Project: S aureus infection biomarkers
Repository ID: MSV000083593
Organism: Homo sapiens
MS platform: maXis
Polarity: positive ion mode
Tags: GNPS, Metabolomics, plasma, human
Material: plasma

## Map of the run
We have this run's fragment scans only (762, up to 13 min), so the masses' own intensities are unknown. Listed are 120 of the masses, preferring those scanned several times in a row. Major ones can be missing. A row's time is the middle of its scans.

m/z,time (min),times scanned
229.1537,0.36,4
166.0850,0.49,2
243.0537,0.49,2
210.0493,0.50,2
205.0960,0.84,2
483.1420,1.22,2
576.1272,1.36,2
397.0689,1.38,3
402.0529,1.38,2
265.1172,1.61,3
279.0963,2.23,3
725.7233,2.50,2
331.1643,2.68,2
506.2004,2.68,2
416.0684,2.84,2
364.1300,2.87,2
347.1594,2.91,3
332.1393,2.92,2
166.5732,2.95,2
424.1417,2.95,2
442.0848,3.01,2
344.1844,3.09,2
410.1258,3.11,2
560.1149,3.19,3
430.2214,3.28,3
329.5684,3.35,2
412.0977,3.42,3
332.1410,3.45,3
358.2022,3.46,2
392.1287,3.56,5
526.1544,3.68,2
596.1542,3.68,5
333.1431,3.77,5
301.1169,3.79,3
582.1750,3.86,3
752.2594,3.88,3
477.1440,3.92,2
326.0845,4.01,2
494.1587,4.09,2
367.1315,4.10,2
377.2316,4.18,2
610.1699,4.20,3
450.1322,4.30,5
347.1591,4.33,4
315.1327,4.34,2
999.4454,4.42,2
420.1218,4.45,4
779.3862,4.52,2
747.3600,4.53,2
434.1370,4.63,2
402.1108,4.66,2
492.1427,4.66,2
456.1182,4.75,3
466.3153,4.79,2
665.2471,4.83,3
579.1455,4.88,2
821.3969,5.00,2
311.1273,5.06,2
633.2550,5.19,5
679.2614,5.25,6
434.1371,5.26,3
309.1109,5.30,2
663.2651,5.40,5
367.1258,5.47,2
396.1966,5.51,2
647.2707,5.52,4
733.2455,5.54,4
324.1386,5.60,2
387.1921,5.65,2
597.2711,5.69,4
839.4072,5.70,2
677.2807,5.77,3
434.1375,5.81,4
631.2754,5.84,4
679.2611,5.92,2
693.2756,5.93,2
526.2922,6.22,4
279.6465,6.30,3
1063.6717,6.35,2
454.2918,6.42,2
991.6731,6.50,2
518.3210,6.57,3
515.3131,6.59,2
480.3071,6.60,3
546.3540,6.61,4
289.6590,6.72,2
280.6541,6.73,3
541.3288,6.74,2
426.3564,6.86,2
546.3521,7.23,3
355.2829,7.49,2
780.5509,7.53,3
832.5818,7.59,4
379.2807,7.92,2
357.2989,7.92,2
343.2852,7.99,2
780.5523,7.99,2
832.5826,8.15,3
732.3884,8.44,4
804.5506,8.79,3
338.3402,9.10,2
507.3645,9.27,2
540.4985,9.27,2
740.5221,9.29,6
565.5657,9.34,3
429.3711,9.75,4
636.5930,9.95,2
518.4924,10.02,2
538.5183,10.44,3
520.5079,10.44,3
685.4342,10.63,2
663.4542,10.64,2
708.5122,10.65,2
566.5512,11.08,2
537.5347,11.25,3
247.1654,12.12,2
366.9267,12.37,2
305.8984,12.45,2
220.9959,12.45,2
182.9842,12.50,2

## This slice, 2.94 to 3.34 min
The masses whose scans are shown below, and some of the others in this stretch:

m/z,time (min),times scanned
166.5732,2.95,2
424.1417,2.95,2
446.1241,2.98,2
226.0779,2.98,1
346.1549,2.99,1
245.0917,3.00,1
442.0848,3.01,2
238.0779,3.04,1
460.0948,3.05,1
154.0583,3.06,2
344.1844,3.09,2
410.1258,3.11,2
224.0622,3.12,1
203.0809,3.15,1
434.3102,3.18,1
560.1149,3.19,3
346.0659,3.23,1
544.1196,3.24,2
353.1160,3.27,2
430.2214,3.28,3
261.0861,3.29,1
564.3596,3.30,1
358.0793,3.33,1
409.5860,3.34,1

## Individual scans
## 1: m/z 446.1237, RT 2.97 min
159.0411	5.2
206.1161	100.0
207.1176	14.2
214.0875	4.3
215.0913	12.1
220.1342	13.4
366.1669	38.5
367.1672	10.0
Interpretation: Tentative composition C20H25NNaO7S+. (p = 0.51).
Assigned peaks: 159.0411 C8H8NaO2+ | 206.1161 C12H16NO2+ | 214.0875 C10H16NO2S+ | 215.0913 C10H15O5+ | 366.1669 C20H25NNaO4+ (SO3 lost)

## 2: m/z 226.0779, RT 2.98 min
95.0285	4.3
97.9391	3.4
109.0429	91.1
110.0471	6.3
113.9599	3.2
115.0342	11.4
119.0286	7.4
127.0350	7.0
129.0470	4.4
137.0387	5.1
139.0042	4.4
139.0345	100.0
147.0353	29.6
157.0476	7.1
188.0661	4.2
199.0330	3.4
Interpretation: Likely formula C10H9F2N3O ([M+H]+, ion C10H10F2N3O+). (p = 0.98).
Possible structures for C10H9F2N3O [M+H]+ (probability): 1-(2,4-difluorophenyl)-2-(1,2,4-triazol-1-yl)ethanol, OC(Cn1cncn1)c1ccc(F)cc1F, p=0.43 | OC(Cn1cncn1)c1c(F)cccc1F (in silico), p=0.05 | none of these, p=0.52
Assigned peaks: 95.0285 C6H4F+ (C4H6FN3O lost) | 115.0342 C6H5F2+ (C4H5N3O lost) | 127.0350 C7H5F2+ (C3H5N3O lost) | 137.0387 C8H6FO+ (C2H4FN3 lost) | 139.0345 C8H5F2+ (C2H5N3O lost)

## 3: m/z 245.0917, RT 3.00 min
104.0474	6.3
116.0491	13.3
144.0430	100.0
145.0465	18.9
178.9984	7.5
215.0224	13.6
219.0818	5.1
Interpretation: Likely formula C13H12N2O3 ([M+H]+, ion C13H13N2O3+). (p = 0.77).
Assigned peaks: 116.0491 C8H6N+ (C5H7NO3 lost) | 144.0430 C9H6NO+ (C4H7NO2 lost)

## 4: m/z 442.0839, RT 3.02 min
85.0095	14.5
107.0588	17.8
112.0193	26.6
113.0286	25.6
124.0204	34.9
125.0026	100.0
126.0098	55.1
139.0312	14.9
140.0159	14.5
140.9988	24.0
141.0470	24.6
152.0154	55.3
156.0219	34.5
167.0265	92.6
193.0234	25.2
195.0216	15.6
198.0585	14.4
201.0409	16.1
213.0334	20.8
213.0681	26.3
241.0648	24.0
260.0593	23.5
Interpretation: Likely formula C16H19N5O6S2 ([M+H]+, ion C16H20N5O6S2+). (p = 0.98).
Assigned peaks: 85.0095 C4H5S+ | 107.0588 C6H7N2+ | 124.0204 C6H6NS+ | 125.0026 C4H3N3S+• | 139.0312 C6H7N2S+ | 140.0159 C6H6NOS+ | 140.9988 C6H5O2S+ | 141.0470 C6H9N2S+ | 152.0154 C7H6NOS+ | 156.0219 C5H6N3OS+ | 167.0265 C7H7N2OS+ | 193.0234 C8H5N2O4+ | 201.0409 C5H13O6S+ | 213.0681 C9H13N2O2S+

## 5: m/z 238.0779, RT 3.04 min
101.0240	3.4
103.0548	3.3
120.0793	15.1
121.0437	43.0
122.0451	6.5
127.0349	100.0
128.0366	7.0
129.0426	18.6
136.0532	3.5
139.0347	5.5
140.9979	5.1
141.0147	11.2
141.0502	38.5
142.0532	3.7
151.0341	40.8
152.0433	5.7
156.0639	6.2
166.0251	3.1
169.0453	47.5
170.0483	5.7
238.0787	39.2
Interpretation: Likely formula C11H9F2N3O ([M+H]+, ion C11H10F2N3O+). (p = 0.99). Likely class: Benzene and substituted derivatives.
Possible structures for C11H9F2N3O [M+H]+ (probability): Fc1ccc(C2(Cn3cncn3)CO2)c(F)c1, p=0.38 | none of these, p=0.62
Assigned peaks: 120.0793 C8H10N+ (C3F2N2O lost) | 121.0437 C8H6F+ (C3H4FN3O lost) | 127.0349 C7H5F2+ (C4H5N3O lost) | 139.0347 C8H5F2+ (C3H5N3O lost) | 141.0147 C7H3F2O+ (C4H7N3 lost) | 141.0502 C8H7F2+ (C3H3N3O lost) | 151.0341 C9H5F2+ (C2H5N3O lost) | 169.0453 C9H7F2O+ (C2H3N3 lost) | 238.0787 precursor

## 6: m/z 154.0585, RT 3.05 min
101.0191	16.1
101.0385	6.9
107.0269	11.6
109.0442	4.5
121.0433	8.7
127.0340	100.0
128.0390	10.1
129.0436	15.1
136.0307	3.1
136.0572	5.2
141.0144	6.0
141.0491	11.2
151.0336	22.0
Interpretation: Not annotated.

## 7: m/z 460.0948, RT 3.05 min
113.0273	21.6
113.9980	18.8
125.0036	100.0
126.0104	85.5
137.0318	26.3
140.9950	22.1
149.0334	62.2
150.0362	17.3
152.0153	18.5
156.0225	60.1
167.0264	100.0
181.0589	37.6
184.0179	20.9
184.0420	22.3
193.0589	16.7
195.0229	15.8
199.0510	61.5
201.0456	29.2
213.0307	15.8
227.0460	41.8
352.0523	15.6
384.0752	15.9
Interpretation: Tentative composition C16H22N5O7S2+. Another ion of the same compound would help confirm this. (p = 0.90).
Assigned peaks: 125.0036 C4H3N3S+• | 126.0104 C4H4N3S+ | 149.0334 C7H5N2O2+ | 152.0153 C7H6NOS+ | 156.0225 C5H6N3OS+ | 167.0264 C7H7N2OS+ | 181.0589 C8H9N2O3+ | 184.0420 C8H10NO2S+ | 193.0589 C9H9N2O3+ | 227.0460 C9H11N2O3S+ | 384.0752 C14H18N5O4S2+ (C2H4O3 lost)

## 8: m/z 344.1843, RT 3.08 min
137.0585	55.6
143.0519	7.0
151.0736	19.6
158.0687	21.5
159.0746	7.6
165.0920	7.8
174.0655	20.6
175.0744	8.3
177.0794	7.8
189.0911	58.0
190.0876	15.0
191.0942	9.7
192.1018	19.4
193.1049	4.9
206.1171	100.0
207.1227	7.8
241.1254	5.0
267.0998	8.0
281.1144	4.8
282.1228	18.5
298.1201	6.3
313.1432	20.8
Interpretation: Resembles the [M+H]+ spectrum of Laudanosine (COc1ccc(CC2c3cc(OC)c(OC)cc3CCN2C)cc1OC, m/z 358.2013); the precursor differs by -CH2. Formula C20H25NO4, [M+H]+. Suggests one CH2 fewer (demethylated form or lower homolog). Treat the relationship as a lead only.
Assigned peaks: 137.0585 C8H9O2+ | 151.0736 C9H11O2+ (C11H15NO2 lost) | 174.0655 C11H10O2+• | 175.0744 C11H11O2+ (C9H15NO2 lost) | 189.0911 C12H13O2+ (C8H13NO2 lost) | 192.1018 C11H14NO2+ (C9H12O2 lost) | 206.1171 C12H16NO2+ (C8H10O2 lost) | 267.0998 C17H15O3+ | 281.1144 C18H17O3+ | 282.1228 C18H18O3+• | 313.1432 C19H21O4+ (CH5N lost)

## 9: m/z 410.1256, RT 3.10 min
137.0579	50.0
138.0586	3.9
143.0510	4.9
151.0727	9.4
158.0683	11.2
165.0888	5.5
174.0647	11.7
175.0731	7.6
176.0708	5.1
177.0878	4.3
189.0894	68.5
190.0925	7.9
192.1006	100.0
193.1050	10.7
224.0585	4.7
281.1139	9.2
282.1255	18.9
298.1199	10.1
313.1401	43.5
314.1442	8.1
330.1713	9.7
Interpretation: Likely formula C19H23NO7S ([M+H]+, ion C19H24NO7S+). (p = 0.94).
Possible structures for C19H23NO7S [M+H]+ (probability): COc1cc2c(cc1OC)C(Cc1ccc(OC)c(OS(=O)(=O)O)c1)NCC2 (in silico), p=0.14 | COc1cc2c(cc1OC)C(Cc1ccc(OS(=O)(=O)O)c(OC)c1)NCC2 (in silico), p=0.03 | none of these, p=0.83
Assigned peaks: 137.0579 C8H9O2+ | 143.0510 C7H11OS+ | 165.0888 C10H13O2+ | 175.0731 C11H11O2+ | 189.0894 C12H13O2+ | 192.1006 C11H14NO2+ | 224.0585 C7H14NO5S+ (C12H10O2 lost) | 281.1139 C18H17O3+ | 282.1255 C15H22O3S+• | 313.1401 C19H21O4+ (H3NO3S lost)

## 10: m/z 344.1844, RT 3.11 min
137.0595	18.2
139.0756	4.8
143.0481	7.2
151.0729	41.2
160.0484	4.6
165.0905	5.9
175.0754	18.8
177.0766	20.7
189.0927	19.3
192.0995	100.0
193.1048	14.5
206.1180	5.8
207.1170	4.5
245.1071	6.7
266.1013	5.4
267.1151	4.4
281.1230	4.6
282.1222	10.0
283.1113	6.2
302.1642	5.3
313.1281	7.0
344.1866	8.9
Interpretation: The ion is C20H26NO4+. (p = 1.00).
Assigned peaks: 137.0595 C8H9O2+ | 143.0481 C10H7O+ | 165.0905 C10H13O2+ (C10H13NO2 lost) | 175.0754 C11H11O2+ (C9H15NO2 lost) | 177.0766 C10H11NO2+• | 192.0995 C11H14NO2+ (C9H12O2 lost) | 282.1222 C18H18O3+• | 344.1866 precursor

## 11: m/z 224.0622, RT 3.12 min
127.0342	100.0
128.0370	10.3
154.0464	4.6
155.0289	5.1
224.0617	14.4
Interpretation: Likely formula C10H7F2N3O ([M+H]+, ion C10H8F2N3O+). (p = 0.97).
Possible structures for C10H7F2N3O [M+H]+ (probability): 1-(2,4-difluorophenyl)-2-(1,2,4-triazol-1-yl)ethanone, O=C(Cn1cncn1)c1ccc(F)cc1F, p=0.46 | 1-(2,5-difluorophenyl)-2-(1,2,4-triazol-1-yl)ethanone, O=C(Cn1cncn1)c1cc(F)ccc1F, p=0.10 | none of these, p=0.44
Assigned peaks: 127.0342 C7H5F2+ (C3H3N3O lost) | 154.0464 C8H6F2N+ (C2H2N2O lost) | 155.0289 C8H5F2O+ (C2H3N3 lost) | 224.0617 precursor

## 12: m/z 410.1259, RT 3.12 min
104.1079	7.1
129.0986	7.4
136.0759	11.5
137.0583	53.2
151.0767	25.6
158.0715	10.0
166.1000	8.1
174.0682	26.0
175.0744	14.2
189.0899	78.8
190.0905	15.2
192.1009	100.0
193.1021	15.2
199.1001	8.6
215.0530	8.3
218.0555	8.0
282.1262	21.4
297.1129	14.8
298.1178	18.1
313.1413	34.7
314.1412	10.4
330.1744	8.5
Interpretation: Likely formula C19H23NO7S ([M+H]+, ion C19H24NO7S+). (p = 0.92).
Possible structures for C19H23NO7S [M+H]+ (probability): COc1cc2c(cc1OC)C(Cc1ccc(OC)c(OS(=O)(=O)O)c1)NCC2 (in silico), p=0.14 | COc1cc2c(cc1OC)C(Cc1ccc(OS(=O)(=O)O)c(OC)c1)NCC2 (in silico), p=0.03 | none of these, p=0.83
Assigned peaks: 136.0759 C8H10NO+ | 137.0583 C8H9O2+ | 151.0767 C6H15O2S+ | 158.0715 C11H10O+• | 175.0744 C11H11O2+ | 189.0899 C12H13O2+ | 192.1009 C11H14NO2+ | 215.0530 C9H11O6+ (C10H13NOS lost) | 282.1262 C15H22O3S+• | 297.1129 C15H21O4S+ (C4H3NO3 lost) | 298.1178 C18H18O4+• | 313.1413 C19H21O4+ (H3NO3S lost)

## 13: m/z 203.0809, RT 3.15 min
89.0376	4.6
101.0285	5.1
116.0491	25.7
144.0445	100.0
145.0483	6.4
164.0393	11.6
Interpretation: Likely formula C11H10N2O2 ([M+H]+, ion C11H11N2O2+). (p = 0.80).
Assigned peaks: 89.0376 C7H5+ (C4H6N2O2 lost) | 116.0491 C8H6N+ (C3H5NO2 lost) | 144.0445 C9H6NO+ (C2H5NO lost)

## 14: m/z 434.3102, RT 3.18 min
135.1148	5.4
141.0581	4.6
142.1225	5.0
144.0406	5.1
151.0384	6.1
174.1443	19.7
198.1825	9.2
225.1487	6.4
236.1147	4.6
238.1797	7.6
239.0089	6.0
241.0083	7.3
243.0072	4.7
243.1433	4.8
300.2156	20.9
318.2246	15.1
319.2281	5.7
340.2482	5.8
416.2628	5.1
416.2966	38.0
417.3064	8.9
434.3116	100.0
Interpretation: [M+H]+ of C22H43NO7; best candidate, uncertain: CCC1OC(=O)C(C)C(O)C(C)C(O)C(C)(O)CC(C)CN(C)C(C)C(O)C1(C)O. (p = 0.54).
Possible structures for C22H43NO7 [M+H]+ (probability): CCC1OC(=O)C(C)C(O)C(C)C(O)C(C)(O)CC(C)CN(C)C(C)C(O)C1(C)O, p=0.54 | none of these, p=0.46
Assigned peaks: 135.1148 C10H15+ | 142.1225 C8H16NO+ | 151.0384 C8H7O3+ | 225.1487 C16H19N+• | 238.1797 C14H24NO2+ | 300.2156 C16H30NO4+ (C6H14O3 lost) | 318.2246 C16H32NO5+ (C6H12O2 lost) | 340.2482 C19H34NO4+ | 416.2966 C22H42NO6+ (H2O lost) | 434.3116 precursor

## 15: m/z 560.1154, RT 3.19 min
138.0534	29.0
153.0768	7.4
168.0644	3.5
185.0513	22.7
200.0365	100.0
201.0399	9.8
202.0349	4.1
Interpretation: Tentative composition C22H24F2N3O10S+. (p = 0.75).
Assigned peaks: 138.0534 C7H8NO2+ | 185.0513 C8H7F2N2O+ | 202.0349 C4H9FNO7+

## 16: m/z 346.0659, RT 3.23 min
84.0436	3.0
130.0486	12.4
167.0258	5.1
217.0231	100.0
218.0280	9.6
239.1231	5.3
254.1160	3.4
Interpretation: Mass differences fit C5H7NO3 to 217.0231. Low-mass fragments fit 130.0486 C5H8NO3+.

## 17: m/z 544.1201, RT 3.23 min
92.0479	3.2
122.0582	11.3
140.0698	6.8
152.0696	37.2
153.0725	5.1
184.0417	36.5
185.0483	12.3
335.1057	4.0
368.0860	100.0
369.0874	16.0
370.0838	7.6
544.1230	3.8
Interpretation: Tentative formulas, best first: C21H26N3O12S+ 0.12. Mass differences fit C6H8O6 to 368.0860.

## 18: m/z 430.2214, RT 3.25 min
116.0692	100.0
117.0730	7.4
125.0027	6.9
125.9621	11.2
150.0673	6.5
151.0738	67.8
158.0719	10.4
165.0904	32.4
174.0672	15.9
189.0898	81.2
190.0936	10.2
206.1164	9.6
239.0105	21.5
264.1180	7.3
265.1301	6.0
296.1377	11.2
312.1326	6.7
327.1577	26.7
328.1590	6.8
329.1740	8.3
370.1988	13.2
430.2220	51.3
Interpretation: The ion is C24H32NO6+. (p = 1.00).
Possible structures for C24H31NO6 [M]+ (probability): COc1ccc(CC2c3cc(OC)c(OC)cc3CC[N+]2(C)CCC(=O)[O-])cc1OC, p=0.51 | none of these, p=0.49
Assigned peaks: 116.0692 C5H10NO2+ | 151.0738 C9H11O2+ | 158.0719 C11H10O+• | 165.0904 C10H13O2+ | 174.0672 C11H10O2+• | 189.0898 C12H13O2+ | 206.1164 C12H16NO2+ | 296.1377 C19H20O3+• | 327.1577 C20H23O4+ (C4H9NO2 lost) | 329.1740 C20H25O4+ (C4H7NO2 lost) | 370.1988 C22H28NO4+ (C2H4O2 lost) | 430.2220 precursor

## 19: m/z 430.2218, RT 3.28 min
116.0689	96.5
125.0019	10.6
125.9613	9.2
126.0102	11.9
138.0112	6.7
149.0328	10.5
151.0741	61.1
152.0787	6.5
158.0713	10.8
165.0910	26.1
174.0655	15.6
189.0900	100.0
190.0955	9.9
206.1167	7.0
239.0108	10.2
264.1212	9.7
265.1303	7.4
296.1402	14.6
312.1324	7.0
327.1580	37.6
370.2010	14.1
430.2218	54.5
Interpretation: The ion is C24H32NO6+. (p = 1.00).
Possible structures for C24H31NO6 [M]+ (probability): COc1ccc(CC2c3cc(OC)c(OC)cc3CC[N+]2(C)CCC(=O)[O-])cc1OC, p=0.51 | none of these, p=0.49
Assigned peaks: 116.0689 C5H10NO2+ | 151.0741 C9H11O2+ | 158.0713 C11H10O+• | 165.0910 C10H13O2+ | 174.0655 C11H10O2+• | 189.0900 C12H13O2+ | 206.1167 C12H16NO2+ | 264.1212 C14H18NO4+ (C10H14O2 lost) | 296.1402 C22H18N+ | 327.1580 C20H23O4+ (C4H9NO2 lost) | 370.2010 C22H28NO4+ (C2H4O2 lost) | 430.2218 precursor

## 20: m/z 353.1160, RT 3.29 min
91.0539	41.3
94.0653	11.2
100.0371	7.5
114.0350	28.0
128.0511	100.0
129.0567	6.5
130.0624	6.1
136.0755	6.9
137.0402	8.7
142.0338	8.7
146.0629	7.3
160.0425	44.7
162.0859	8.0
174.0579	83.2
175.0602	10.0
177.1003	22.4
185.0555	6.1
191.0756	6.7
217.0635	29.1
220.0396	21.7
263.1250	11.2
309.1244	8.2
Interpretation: [M+H]+ of C16H20N2O5S; best candidate, uncertain: Benzylpenicilloic acid, CC1(C)SC(C(NC(=O)Cc2ccccc2)C(=O)O)NC1C(=O)O. (p = 0.65).
Possible structures for C16H20N2O5S [M+H]+ (probability): Benzylpenicilloic acid, CC1(C)SC(C(NC(=O)Cc2ccccc2)C(=O)O)NC1C(=O)O, p=0.65 | CC1(C)C(C(=O)O)N2C(=O)C(NC(=O)Cc3ccccc3)C2[SH]1O, p=0.07 | none of these, p=0.28
Assigned peaks: 91.0539 C7H7+ | 94.0653 C6H8N+ | 128.0511 C6H10NS+ | 136.0755 C8H10NO+ | 137.0402 C8H9S+ | 146.0629 C6H12NOS+ | 160.0425 C6H10NO2S+ (C10H11NO3 lost) | 174.0579 C7H12NO2S+ (C9H9NO3 lost) | 177.1003 C10H13N2O+ (C6H8O4S lost) | 185.0555 C7H9N2O4+ (C9H12OS lost) | 217.0635 C8H13N2O3S+ (C8H8O2 lost) | 263.1250 C15H19O4+ (CH2N2OS lost) | 309.1244 C15H21N2O3S+ (CO2 lost)

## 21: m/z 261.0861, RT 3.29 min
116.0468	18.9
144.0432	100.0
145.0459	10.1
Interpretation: Tentative formulas, best first: C13H13N2O4+ 0.89. The first would be C13H12N2O4 as [M+H]+.

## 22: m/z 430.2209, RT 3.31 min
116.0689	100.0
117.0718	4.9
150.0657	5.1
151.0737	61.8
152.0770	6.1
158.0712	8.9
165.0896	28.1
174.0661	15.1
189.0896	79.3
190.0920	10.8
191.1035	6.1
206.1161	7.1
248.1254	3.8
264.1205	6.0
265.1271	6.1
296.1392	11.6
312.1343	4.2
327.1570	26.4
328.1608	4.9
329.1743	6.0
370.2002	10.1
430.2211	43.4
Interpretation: [M]+ of C24H32NO6; best candidate, uncertain: COc1ccc(CC2c3cc(OC)c(OC)cc3CC[N+]2(C)CCC(=O)[O-])cc1OC. (p = 0.51). Likely class: Isoquinolines and derivatives.
Possible structures for C24H31NO6 [M]+ (probability): COc1ccc(CC2c3cc(OC)c(OC)cc3CC[N+]2(C)CCC(=O)[O-])cc1OC, p=0.51 | none of these, p=0.49
Assigned peaks: 116.0689 C5H10NO2+ | 151.0737 C9H11O2+ | 165.0896 C10H13O2+ | 174.0661 C11H10O2+• | 189.0896 C12H13O2+ | 206.1161 C12H16NO2+ | 264.1205 C14H18NO4+ (C10H14O2 lost) | 296.1392 C19H20O3+• | 327.1570 C20H23O4+ (C4H9NO2 lost) | 329.1743 C20H25O4+ (C4H7NO2 lost) | 370.2002 C22H28NO4+ (C2H4O2 lost) | 430.2211 precursor

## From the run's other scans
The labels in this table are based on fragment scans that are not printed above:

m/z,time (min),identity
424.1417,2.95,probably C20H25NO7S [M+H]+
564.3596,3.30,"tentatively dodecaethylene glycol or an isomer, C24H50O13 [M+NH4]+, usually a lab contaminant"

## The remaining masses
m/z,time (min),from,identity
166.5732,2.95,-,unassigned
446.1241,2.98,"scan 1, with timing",probably [M+Na]+ of the molecule that gives 424.1417 (C20H25NO7S)
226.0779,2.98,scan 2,probably C10H9F2N3O [M+H]+
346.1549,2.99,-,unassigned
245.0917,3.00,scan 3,probably C13H12N2O3 [M+H]+
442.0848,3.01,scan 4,probably C16H19N5O6S2 [M+H]+
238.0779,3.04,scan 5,probably C11H9F2N3O [M+H]+
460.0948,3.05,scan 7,tentatively C16H22N5O7S2+
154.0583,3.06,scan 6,unassigned
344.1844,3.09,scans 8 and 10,probably C20H25NO4 [M+H]+
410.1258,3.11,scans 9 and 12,probably C19H23NO7S [M+H]+
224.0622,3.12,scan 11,probably C10H7F2N3O [M+H]+
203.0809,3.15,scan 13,probably C11H10N2O2 [M+H]+
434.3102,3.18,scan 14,"tentatively CCC1OC(=O)C(C)C(O)C(C)C(O)C(C)(O)CC(C)CN(C)C(C)C(O)C1(C)O, C22H43NO7 [M+H]+"
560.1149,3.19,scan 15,tentatively C22H24F2N3O10S+
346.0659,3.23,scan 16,unassigned
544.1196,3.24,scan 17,unassigned
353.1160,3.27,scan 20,"tentatively Benzylpenicilloic acid, C16H20N2O5S [M+H]+"
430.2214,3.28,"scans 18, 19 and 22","tentatively COc1ccc(CC2c3cc(OC)c(OC)cc3CC[N+]2(C)CCC(=O)[O-])cc1OC, C24H32NO6 [M]+"
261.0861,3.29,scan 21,unassigned
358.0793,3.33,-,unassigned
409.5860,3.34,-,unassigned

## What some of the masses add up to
- At 2.95 min, 2 masses probably come from one molecule, C20H25NO7S: 424.1417 [M+H]+ and 446.1241 [M+Na]+.